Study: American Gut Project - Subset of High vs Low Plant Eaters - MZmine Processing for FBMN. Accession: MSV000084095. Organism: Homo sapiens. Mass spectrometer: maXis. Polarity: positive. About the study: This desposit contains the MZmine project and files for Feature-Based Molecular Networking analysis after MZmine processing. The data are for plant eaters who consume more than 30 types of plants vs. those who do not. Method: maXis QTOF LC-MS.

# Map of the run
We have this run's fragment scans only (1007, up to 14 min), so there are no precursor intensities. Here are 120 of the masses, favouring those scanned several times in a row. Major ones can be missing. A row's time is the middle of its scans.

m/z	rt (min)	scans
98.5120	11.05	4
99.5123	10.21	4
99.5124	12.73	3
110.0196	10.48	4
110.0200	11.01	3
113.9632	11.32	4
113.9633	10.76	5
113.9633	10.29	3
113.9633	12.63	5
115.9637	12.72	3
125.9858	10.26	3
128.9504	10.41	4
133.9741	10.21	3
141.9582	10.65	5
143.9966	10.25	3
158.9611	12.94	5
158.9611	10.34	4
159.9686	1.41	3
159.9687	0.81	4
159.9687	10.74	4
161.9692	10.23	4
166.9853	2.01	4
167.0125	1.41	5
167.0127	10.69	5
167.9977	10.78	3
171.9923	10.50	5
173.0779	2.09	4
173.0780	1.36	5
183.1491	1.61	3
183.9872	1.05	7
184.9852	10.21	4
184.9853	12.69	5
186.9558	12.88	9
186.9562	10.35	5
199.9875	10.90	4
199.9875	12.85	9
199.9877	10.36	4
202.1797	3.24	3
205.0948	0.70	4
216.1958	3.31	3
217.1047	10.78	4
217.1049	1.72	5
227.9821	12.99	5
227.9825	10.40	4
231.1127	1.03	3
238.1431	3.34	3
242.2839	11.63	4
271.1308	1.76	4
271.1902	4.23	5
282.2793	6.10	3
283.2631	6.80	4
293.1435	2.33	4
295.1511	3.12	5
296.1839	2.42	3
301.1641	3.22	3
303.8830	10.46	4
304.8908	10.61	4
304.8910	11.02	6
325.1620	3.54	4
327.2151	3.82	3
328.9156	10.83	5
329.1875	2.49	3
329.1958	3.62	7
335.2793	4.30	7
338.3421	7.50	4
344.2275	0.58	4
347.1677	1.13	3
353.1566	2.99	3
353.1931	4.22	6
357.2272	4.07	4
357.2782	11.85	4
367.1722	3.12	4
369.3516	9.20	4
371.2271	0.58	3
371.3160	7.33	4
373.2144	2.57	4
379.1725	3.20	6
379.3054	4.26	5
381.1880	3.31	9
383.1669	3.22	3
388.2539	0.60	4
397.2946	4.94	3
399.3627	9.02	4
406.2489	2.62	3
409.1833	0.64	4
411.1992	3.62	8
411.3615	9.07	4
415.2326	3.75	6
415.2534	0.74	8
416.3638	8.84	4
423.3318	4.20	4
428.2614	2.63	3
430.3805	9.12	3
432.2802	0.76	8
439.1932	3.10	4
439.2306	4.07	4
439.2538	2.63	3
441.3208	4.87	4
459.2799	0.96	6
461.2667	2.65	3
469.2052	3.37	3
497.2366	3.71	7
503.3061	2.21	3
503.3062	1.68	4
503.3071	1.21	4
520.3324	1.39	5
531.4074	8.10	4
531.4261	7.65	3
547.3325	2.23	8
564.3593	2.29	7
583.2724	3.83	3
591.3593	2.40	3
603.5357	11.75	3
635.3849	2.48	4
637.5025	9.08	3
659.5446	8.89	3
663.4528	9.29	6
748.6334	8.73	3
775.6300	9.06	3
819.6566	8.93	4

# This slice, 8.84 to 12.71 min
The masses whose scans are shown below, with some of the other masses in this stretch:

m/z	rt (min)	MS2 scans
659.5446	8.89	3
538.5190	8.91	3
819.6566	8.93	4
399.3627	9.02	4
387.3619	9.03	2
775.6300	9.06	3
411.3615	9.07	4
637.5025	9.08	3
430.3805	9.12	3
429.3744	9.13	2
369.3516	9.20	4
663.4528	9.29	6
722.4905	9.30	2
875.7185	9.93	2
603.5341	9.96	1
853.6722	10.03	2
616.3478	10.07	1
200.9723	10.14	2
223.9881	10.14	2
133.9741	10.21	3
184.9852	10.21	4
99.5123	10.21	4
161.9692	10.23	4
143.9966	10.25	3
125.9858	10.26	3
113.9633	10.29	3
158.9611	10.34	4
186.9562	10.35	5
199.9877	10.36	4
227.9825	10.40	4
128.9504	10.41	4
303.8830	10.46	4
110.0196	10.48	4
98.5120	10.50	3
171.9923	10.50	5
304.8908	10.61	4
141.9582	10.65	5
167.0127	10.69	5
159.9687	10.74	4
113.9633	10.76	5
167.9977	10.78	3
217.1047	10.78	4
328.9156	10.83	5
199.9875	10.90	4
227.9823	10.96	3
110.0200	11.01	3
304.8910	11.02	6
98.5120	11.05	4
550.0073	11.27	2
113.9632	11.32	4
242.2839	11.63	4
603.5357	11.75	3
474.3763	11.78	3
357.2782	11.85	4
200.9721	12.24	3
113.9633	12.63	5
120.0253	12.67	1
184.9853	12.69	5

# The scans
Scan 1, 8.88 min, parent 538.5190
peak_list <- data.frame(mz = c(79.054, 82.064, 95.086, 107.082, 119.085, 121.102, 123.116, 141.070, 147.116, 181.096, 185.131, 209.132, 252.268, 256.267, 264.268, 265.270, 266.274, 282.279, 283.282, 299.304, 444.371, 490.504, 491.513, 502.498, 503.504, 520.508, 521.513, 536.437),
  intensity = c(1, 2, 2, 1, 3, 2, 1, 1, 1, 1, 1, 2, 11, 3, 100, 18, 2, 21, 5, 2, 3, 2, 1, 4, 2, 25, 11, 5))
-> The fragments point to ceramide: Cer 18:1;O2/16:0, C34H67NO3, [M+H]+.
Fragment ions:
- 520.508 C34H66NO2+ (H2O lost)
- 502.498 C34H64NO+ (2 H2O lost)
- 282.279 C18H36NO+
- 264.268 C18H34N+
- 252.268 C17H34N+

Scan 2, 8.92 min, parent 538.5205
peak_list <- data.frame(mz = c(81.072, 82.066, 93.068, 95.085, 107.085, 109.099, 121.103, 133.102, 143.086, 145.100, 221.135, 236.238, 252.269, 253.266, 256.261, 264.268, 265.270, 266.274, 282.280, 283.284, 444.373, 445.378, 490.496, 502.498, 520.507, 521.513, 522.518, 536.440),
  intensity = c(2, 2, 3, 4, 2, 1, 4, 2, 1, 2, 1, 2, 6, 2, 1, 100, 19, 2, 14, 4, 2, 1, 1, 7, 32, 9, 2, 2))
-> Fragments are those of a ceramide. Mass fits Cer 18:1;O2/16:0, C34H67NO3, as [M+H]+. Double-bond positions are not determined.
Fragment ions:
- 520.507 C34H66NO2+ (H2O lost)
- 502.498 C34H64NO+ (2 H2O lost)
- 264.268 C18H34N+
- 252.269 C17H34N+

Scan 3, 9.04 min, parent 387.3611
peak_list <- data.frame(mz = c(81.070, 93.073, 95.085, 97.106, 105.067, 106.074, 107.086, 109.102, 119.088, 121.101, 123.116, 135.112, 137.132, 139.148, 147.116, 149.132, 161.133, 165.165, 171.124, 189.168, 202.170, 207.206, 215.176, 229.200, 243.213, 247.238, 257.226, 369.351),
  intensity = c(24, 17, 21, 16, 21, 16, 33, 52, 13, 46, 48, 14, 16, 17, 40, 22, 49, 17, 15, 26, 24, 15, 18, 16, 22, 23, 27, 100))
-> The ion is C27H47O+. Estimated probability 1.00.
Chance of each structure for C27H46O [M+H]+:
- zymostenol, CC(C)CCCC(C)C1CCC2C3=C(CCC21C)C1(C)CCC(O)CC1CC3 10%
- CC(C)CCCC(C)C1C(O)CC2C3CC=C4CCCCC4(C)C3CCC21C 8%
- Doristerol, CC(C)CCCC(C)C1CCC2=C3CCC4CC(O)CCC4(C)C3CCC21C 7%
- Cholestan-3-One, CC(C)CCCC(C)C1CCC2C3CCC4CC(=O)CCC4(C)C3CCC12C 7%
- Cholesterol, CC(C)CCCC(C)C1CCC2C3CC=C4CC(O)CCC4(C)C3CCC12C 6%
- not listed 62%
Fragment ions:
- 369.351 C27H45+ (H2O lost)
- 257.226 C19H29+
- 202.170 C15H22+•
- 161.133 C12H17+
- 149.132 C11H17+
- 147.116 C11H15+
- 139.148 C10H19+
- 137.132 C10H17+
- 123.116 C9H15+
- 121.101 C9H13+
- 107.086 C8H11+
- 95.085 C7H11+
- 81.070 C6H9+

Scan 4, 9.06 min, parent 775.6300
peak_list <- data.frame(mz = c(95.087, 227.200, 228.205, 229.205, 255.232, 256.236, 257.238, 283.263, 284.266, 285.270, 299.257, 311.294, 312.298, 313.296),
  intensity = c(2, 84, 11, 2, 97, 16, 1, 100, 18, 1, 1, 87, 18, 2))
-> Ion formula probably C44H87O10+. Another ion of the same compound would help confirm this. Estimated probability 0.66.
Fragment ions:
- 311.294 C20H39O2+
- 283.263 C18H35O2+
- 255.232 C16H31O2+
- 227.200 C14H27O2+

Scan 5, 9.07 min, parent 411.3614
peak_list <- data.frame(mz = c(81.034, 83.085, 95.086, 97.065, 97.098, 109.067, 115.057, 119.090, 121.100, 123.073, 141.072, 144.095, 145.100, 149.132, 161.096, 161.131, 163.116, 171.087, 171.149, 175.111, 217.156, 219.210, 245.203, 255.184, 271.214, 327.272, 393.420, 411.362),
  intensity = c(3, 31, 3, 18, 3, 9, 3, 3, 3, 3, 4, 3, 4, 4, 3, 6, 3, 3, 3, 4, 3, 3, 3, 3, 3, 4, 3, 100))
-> Ion formula probably C29H47O+. Estimated probability 0.79.
Chance of each structure for C29H46O [M+H]+:
- Stigmasta-4,22-dien-3-one, CCC(C=CC(C)C1CCC2C3CCC4=CC(=O)CCC4(C)C3CCC12C)C(C)C 21%
- C=C(CCC(C)C1CCC2C3CCC4=CC(=O)CCC4(C)C3CCC12C)C(C)(C)C 5%
- C=C(C)C(C)(C)CCC(C)C1CCC2C3CCC4=CC(=O)CCC4(C)C3CCC12C 4%
- Stigmasta-4,25-dien-3-one, C=C(C)C(CC)CCC(C)C1CCC2C3CCC4=CC(=O)CCC4(C)C3CCC12C 4%
- CCC(=CCC(C)C)C(C)C1CCC2C3CCC4=CC(=O)CCC4(C)C3CCC12C 3%
- not listed 63%
Fragment ions:
- 411.362 precursor
- 219.210 C16H27+
- 175.111 C12H15O+
- 161.131 C12H17+
- 161.096 C11H13O+
- 149.132 C11H17+
- 145.100 C11H13+
- 97.065 C6H9O+
- 95.086 C7H11+
- 83.085 C6H11+
- 81.034 C5H5O+

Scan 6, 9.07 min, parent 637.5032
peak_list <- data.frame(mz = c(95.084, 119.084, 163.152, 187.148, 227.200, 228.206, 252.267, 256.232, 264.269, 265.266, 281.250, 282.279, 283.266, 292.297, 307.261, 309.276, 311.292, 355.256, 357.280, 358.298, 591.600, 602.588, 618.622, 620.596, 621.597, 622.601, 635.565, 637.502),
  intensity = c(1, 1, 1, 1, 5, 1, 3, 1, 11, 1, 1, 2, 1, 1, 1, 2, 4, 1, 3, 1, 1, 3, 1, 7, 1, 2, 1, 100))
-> By mass alone: 119.084 C9H11+, 95.084 C7H11+. Formula: undetermined. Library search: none.

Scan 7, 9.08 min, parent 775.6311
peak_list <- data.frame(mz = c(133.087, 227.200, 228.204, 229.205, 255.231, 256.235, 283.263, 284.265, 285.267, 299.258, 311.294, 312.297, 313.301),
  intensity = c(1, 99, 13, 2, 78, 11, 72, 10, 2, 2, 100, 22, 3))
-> Ion formula probably C44H87O10+. Another ion of the same compound would help confirm this. Estimated probability 0.51.
Fragment ions:
- 311.294 C20H39O2+
- 283.263 C18H35O2+
- 255.231 C16H31O2+
- 227.200 C14H27O2+

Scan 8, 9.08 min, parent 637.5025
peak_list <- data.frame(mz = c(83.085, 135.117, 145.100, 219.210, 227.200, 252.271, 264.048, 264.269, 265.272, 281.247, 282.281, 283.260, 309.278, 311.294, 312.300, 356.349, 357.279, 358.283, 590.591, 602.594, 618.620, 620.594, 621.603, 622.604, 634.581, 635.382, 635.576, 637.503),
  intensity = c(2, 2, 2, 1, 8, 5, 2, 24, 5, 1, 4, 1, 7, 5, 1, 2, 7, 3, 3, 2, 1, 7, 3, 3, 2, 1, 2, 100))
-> By mass alone: 135.117 C10H15+, 83.085 C6H11+. Formula: undetermined. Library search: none.

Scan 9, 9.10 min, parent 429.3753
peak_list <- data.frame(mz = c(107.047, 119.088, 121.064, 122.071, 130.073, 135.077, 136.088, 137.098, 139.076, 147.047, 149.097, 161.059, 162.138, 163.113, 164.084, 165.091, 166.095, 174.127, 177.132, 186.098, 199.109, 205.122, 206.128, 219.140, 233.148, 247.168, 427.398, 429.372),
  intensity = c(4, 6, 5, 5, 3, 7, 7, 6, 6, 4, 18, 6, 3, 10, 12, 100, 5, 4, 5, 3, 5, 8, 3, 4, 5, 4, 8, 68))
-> The ion is C29H49O2+. This scan alone may not settle the call. Estimated probability 0.92.
Fragment ions:
- 429.372 precursor
- 247.168 C16H23O2+
- 205.122 C13H17O2+
- 165.091 C10H13O2+
- 161.059 C10H9O2+
- 121.064 C8H9O+

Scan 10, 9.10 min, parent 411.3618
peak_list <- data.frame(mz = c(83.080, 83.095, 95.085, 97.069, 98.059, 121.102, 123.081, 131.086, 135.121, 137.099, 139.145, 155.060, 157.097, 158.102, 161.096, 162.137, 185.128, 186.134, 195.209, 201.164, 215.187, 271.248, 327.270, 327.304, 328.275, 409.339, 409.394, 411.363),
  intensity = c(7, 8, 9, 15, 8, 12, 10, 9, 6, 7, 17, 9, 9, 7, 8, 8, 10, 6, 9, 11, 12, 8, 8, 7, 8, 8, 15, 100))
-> Ion formula probably C29H47O+. This scan alone may not settle the call.

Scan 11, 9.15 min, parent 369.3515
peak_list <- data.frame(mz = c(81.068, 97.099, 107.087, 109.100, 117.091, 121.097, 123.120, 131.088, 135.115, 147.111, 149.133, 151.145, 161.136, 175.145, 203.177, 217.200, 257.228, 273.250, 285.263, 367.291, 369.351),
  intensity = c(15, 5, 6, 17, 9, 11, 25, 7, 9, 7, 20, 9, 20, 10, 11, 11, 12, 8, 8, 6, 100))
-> The ion is C27H45+.

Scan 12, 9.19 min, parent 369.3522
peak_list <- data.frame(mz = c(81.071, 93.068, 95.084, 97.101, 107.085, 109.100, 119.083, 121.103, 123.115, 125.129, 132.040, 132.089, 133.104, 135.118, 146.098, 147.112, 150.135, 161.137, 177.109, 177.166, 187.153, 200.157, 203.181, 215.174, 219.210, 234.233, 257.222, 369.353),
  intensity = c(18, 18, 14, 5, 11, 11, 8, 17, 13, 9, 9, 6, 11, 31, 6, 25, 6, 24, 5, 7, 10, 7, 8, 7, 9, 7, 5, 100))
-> The ion is C27H45+.

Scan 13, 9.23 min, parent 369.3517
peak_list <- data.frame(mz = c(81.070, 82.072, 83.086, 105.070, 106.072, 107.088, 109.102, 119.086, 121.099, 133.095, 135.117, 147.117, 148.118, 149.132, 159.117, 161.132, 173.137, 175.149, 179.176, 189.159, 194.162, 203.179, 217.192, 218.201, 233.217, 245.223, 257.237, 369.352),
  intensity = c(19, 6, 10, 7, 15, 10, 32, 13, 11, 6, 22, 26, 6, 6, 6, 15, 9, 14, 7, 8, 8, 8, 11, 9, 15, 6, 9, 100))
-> The ion is C27H45+.

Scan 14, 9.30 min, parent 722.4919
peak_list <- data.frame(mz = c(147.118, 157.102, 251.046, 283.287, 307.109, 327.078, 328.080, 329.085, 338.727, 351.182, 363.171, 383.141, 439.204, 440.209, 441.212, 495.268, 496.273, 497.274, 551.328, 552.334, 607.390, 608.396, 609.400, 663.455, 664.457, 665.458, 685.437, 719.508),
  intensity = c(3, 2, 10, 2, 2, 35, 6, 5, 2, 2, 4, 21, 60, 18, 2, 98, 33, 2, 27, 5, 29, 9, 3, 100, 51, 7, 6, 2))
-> Ion formula probably C44H69NO5P+. Estimated probability 0.58.
Fragment ions:
- 664.457 C42H65O4P+•
- 663.455 C42H64O4P+ (C2H5NO lost)
- 607.390 C38H56O4P+
- 551.328 C34H48O4P+
- 439.204 C26H32O4P+
- 251.046 C12H12O4P+

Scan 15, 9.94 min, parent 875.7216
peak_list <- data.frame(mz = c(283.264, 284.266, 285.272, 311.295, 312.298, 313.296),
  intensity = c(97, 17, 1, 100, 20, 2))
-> Tentatively CCCCCCCCCCCCCCCCCC(=O)OCCOCCOCCOCCOCCOCCOCCOCCOC(=O)CCCCCCCCCCCCCCC or a related isomer (C50H98O11, [M+H]+). Estimated probability 0.51.
Chance of each structure for C50H98O11 [M+H]+:
- CCCCCCCCCCCCCCCCCC(=O)OCCOCCOCCOCCOCCOCCOCCOCCOC(=O)CCCCCCCCCCCCCCC 40%
- not listed 60%
Fragment ions:
- 311.295 C20H39O2+
- 283.264 C18H35O2+

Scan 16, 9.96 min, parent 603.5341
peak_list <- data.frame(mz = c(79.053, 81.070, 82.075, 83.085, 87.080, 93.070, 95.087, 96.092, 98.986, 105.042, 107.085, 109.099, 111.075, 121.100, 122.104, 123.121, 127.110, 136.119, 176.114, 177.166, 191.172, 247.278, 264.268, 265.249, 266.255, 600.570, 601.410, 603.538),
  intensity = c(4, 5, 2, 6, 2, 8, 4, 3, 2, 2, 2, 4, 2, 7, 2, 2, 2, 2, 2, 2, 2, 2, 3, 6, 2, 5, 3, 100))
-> By mass alone: 121.100 C9H13+, 107.085 C8H11+, 93.070 C7H9+, 83.085 C6H11+, 81.070 C6H9+, 79.053 C6H7+. Formula: undetermined. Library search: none.

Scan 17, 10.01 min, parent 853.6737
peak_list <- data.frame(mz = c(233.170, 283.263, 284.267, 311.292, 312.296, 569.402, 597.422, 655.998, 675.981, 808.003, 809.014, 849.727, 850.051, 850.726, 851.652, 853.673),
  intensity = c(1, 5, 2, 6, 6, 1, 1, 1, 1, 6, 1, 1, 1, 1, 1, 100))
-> The ion is C48H94NaO10+. Another ion of the same compound would help confirm this.

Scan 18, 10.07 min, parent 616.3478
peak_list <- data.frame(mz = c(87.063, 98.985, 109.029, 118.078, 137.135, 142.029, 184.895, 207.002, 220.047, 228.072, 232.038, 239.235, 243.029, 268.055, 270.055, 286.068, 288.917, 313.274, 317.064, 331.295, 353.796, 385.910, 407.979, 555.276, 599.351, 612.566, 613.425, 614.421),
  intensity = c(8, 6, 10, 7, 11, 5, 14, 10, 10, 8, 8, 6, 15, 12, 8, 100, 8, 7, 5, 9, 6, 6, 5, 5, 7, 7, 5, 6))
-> Ion formula probably C27H55NO12P+. This scan alone may not settle the call. Estimated probability 0.75.
Fragment ions:
- 313.274 C19H37O3+
- 286.068 C8H17NO8P+
- 243.029 C13H7O5+
- 239.235 C16H31O+
- 228.072 C6H14NO8+

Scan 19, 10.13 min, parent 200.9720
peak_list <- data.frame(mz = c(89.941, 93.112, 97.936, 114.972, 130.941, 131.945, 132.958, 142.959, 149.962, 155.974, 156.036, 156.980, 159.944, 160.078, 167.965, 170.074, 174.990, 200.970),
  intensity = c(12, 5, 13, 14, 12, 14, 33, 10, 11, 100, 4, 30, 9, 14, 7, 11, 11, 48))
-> Likely inorganic or metal-containing ion. Estimated probability 0.65.

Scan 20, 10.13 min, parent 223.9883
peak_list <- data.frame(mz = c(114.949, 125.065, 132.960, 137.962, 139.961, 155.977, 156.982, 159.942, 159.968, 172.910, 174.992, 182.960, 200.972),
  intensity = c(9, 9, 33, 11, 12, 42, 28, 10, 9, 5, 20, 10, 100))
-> Likely inorganic or metal-containing ion. Estimated probability 0.80.

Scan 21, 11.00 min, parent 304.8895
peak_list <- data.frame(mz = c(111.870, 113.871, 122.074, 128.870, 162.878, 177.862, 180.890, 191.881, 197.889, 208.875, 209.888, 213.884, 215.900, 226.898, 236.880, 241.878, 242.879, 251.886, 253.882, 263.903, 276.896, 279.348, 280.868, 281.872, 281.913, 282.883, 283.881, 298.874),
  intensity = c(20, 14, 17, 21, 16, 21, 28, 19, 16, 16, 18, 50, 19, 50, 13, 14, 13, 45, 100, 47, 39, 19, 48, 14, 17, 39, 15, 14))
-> Likely inorganic or metal-containing ion. Estimated probability 0.65.

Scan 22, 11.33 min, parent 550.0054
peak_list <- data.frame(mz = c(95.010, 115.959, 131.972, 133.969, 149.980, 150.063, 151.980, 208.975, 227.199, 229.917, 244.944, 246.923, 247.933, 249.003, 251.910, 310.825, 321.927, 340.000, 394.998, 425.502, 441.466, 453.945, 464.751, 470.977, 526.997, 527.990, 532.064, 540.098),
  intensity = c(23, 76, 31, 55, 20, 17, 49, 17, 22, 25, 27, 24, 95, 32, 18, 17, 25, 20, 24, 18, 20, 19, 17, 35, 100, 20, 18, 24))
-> Likely inorganic or metal-containing ion. Estimated probability 0.65.

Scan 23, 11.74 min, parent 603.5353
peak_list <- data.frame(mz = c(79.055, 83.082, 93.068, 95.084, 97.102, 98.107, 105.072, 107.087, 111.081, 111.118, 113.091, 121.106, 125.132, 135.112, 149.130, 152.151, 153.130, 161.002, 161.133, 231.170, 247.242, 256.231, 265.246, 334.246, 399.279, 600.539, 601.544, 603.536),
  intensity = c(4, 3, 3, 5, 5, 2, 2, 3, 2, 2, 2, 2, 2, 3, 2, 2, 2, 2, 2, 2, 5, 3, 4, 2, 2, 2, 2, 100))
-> Ion C39H71O4+, likely [M+H-H2O]+ of C39H72O5; structure open.

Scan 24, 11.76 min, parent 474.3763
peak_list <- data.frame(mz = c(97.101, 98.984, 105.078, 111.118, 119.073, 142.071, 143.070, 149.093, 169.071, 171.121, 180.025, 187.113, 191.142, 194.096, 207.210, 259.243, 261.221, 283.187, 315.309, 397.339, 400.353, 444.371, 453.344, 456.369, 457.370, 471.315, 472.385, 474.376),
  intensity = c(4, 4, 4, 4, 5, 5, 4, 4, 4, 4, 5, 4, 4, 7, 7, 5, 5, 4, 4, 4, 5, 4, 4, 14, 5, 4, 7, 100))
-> Candidate ion formulas, none certain: C26H52NO6+, score 0.53. The first would be C26H51NO6 as [M+H]+. Under C26H52NO6+: fragment formulas: 456.369 C26H50NO5+, 207.210 C15H27+, 191.142 C13H19O+, 169.071 C5H13O6+, 143.070 C7H11O3+, 97.101 C7H13+. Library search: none.

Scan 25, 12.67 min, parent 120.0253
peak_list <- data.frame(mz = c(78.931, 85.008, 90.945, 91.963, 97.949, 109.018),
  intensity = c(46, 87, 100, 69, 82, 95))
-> Likely inorganic or metal-containing ion. Estimated probability 0.65.

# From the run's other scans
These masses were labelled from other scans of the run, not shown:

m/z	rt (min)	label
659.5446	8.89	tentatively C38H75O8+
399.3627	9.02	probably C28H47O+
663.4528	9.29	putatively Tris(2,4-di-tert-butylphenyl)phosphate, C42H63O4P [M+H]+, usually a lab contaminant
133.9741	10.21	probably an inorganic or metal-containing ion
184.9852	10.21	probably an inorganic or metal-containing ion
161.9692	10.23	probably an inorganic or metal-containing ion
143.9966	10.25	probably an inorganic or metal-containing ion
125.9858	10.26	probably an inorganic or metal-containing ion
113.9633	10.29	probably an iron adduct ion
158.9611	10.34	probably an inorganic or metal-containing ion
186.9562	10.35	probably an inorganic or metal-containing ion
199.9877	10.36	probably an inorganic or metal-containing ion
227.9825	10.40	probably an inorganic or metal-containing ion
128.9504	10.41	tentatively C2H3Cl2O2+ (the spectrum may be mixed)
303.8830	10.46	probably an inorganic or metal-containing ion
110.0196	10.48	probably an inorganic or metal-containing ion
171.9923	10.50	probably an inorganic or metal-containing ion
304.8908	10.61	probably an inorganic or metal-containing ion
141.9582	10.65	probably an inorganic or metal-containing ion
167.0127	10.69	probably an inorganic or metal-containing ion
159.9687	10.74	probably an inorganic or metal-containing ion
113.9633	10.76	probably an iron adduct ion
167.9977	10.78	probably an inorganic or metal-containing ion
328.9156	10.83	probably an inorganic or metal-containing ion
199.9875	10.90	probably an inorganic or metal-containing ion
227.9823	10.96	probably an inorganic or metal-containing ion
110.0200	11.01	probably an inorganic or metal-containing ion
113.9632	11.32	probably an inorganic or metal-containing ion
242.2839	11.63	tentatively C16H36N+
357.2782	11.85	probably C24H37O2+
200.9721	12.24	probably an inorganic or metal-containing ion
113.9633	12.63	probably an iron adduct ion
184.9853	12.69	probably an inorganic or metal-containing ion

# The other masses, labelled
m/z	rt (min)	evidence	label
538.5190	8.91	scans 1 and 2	Cer 18:1;O2/16:0, C34H67NO3 [M+H]+
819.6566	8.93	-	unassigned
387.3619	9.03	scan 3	C27H47O+
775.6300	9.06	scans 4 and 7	tentatively C44H87O10+
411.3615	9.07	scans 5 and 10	tentatively C29H47O+
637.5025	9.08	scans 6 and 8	unassigned
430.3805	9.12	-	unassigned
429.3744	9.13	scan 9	probably C29H49O2+
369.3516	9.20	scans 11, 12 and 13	probably C27H45+
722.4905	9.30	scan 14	tentatively C44H69NO5P+
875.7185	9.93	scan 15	tentatively CCCCCCCCCCCCCCCCCC(=O)OCCOCCOCCOCCOCCOCCOCCOCCOC(=O)CCCCCCCCCCCCCCC or an isomer, C50H98O11 [M+H]+, usually a lab contaminant
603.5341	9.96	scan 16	unassigned
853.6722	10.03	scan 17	probably C48H94NaO10+
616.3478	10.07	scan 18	tentatively C27H55NO12P+
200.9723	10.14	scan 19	probably an inorganic or metal-containing ion
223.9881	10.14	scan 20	probably an inorganic or metal-containing ion
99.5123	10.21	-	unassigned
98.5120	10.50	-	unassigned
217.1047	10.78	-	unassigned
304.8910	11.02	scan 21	probably an inorganic or metal-containing ion
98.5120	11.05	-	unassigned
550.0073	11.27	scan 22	probably an inorganic or metal-containing ion
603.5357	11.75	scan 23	probably C39H72O5 [M+H-H2O]+
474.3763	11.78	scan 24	unassigned
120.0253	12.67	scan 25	probably an inorganic or metal-containing ion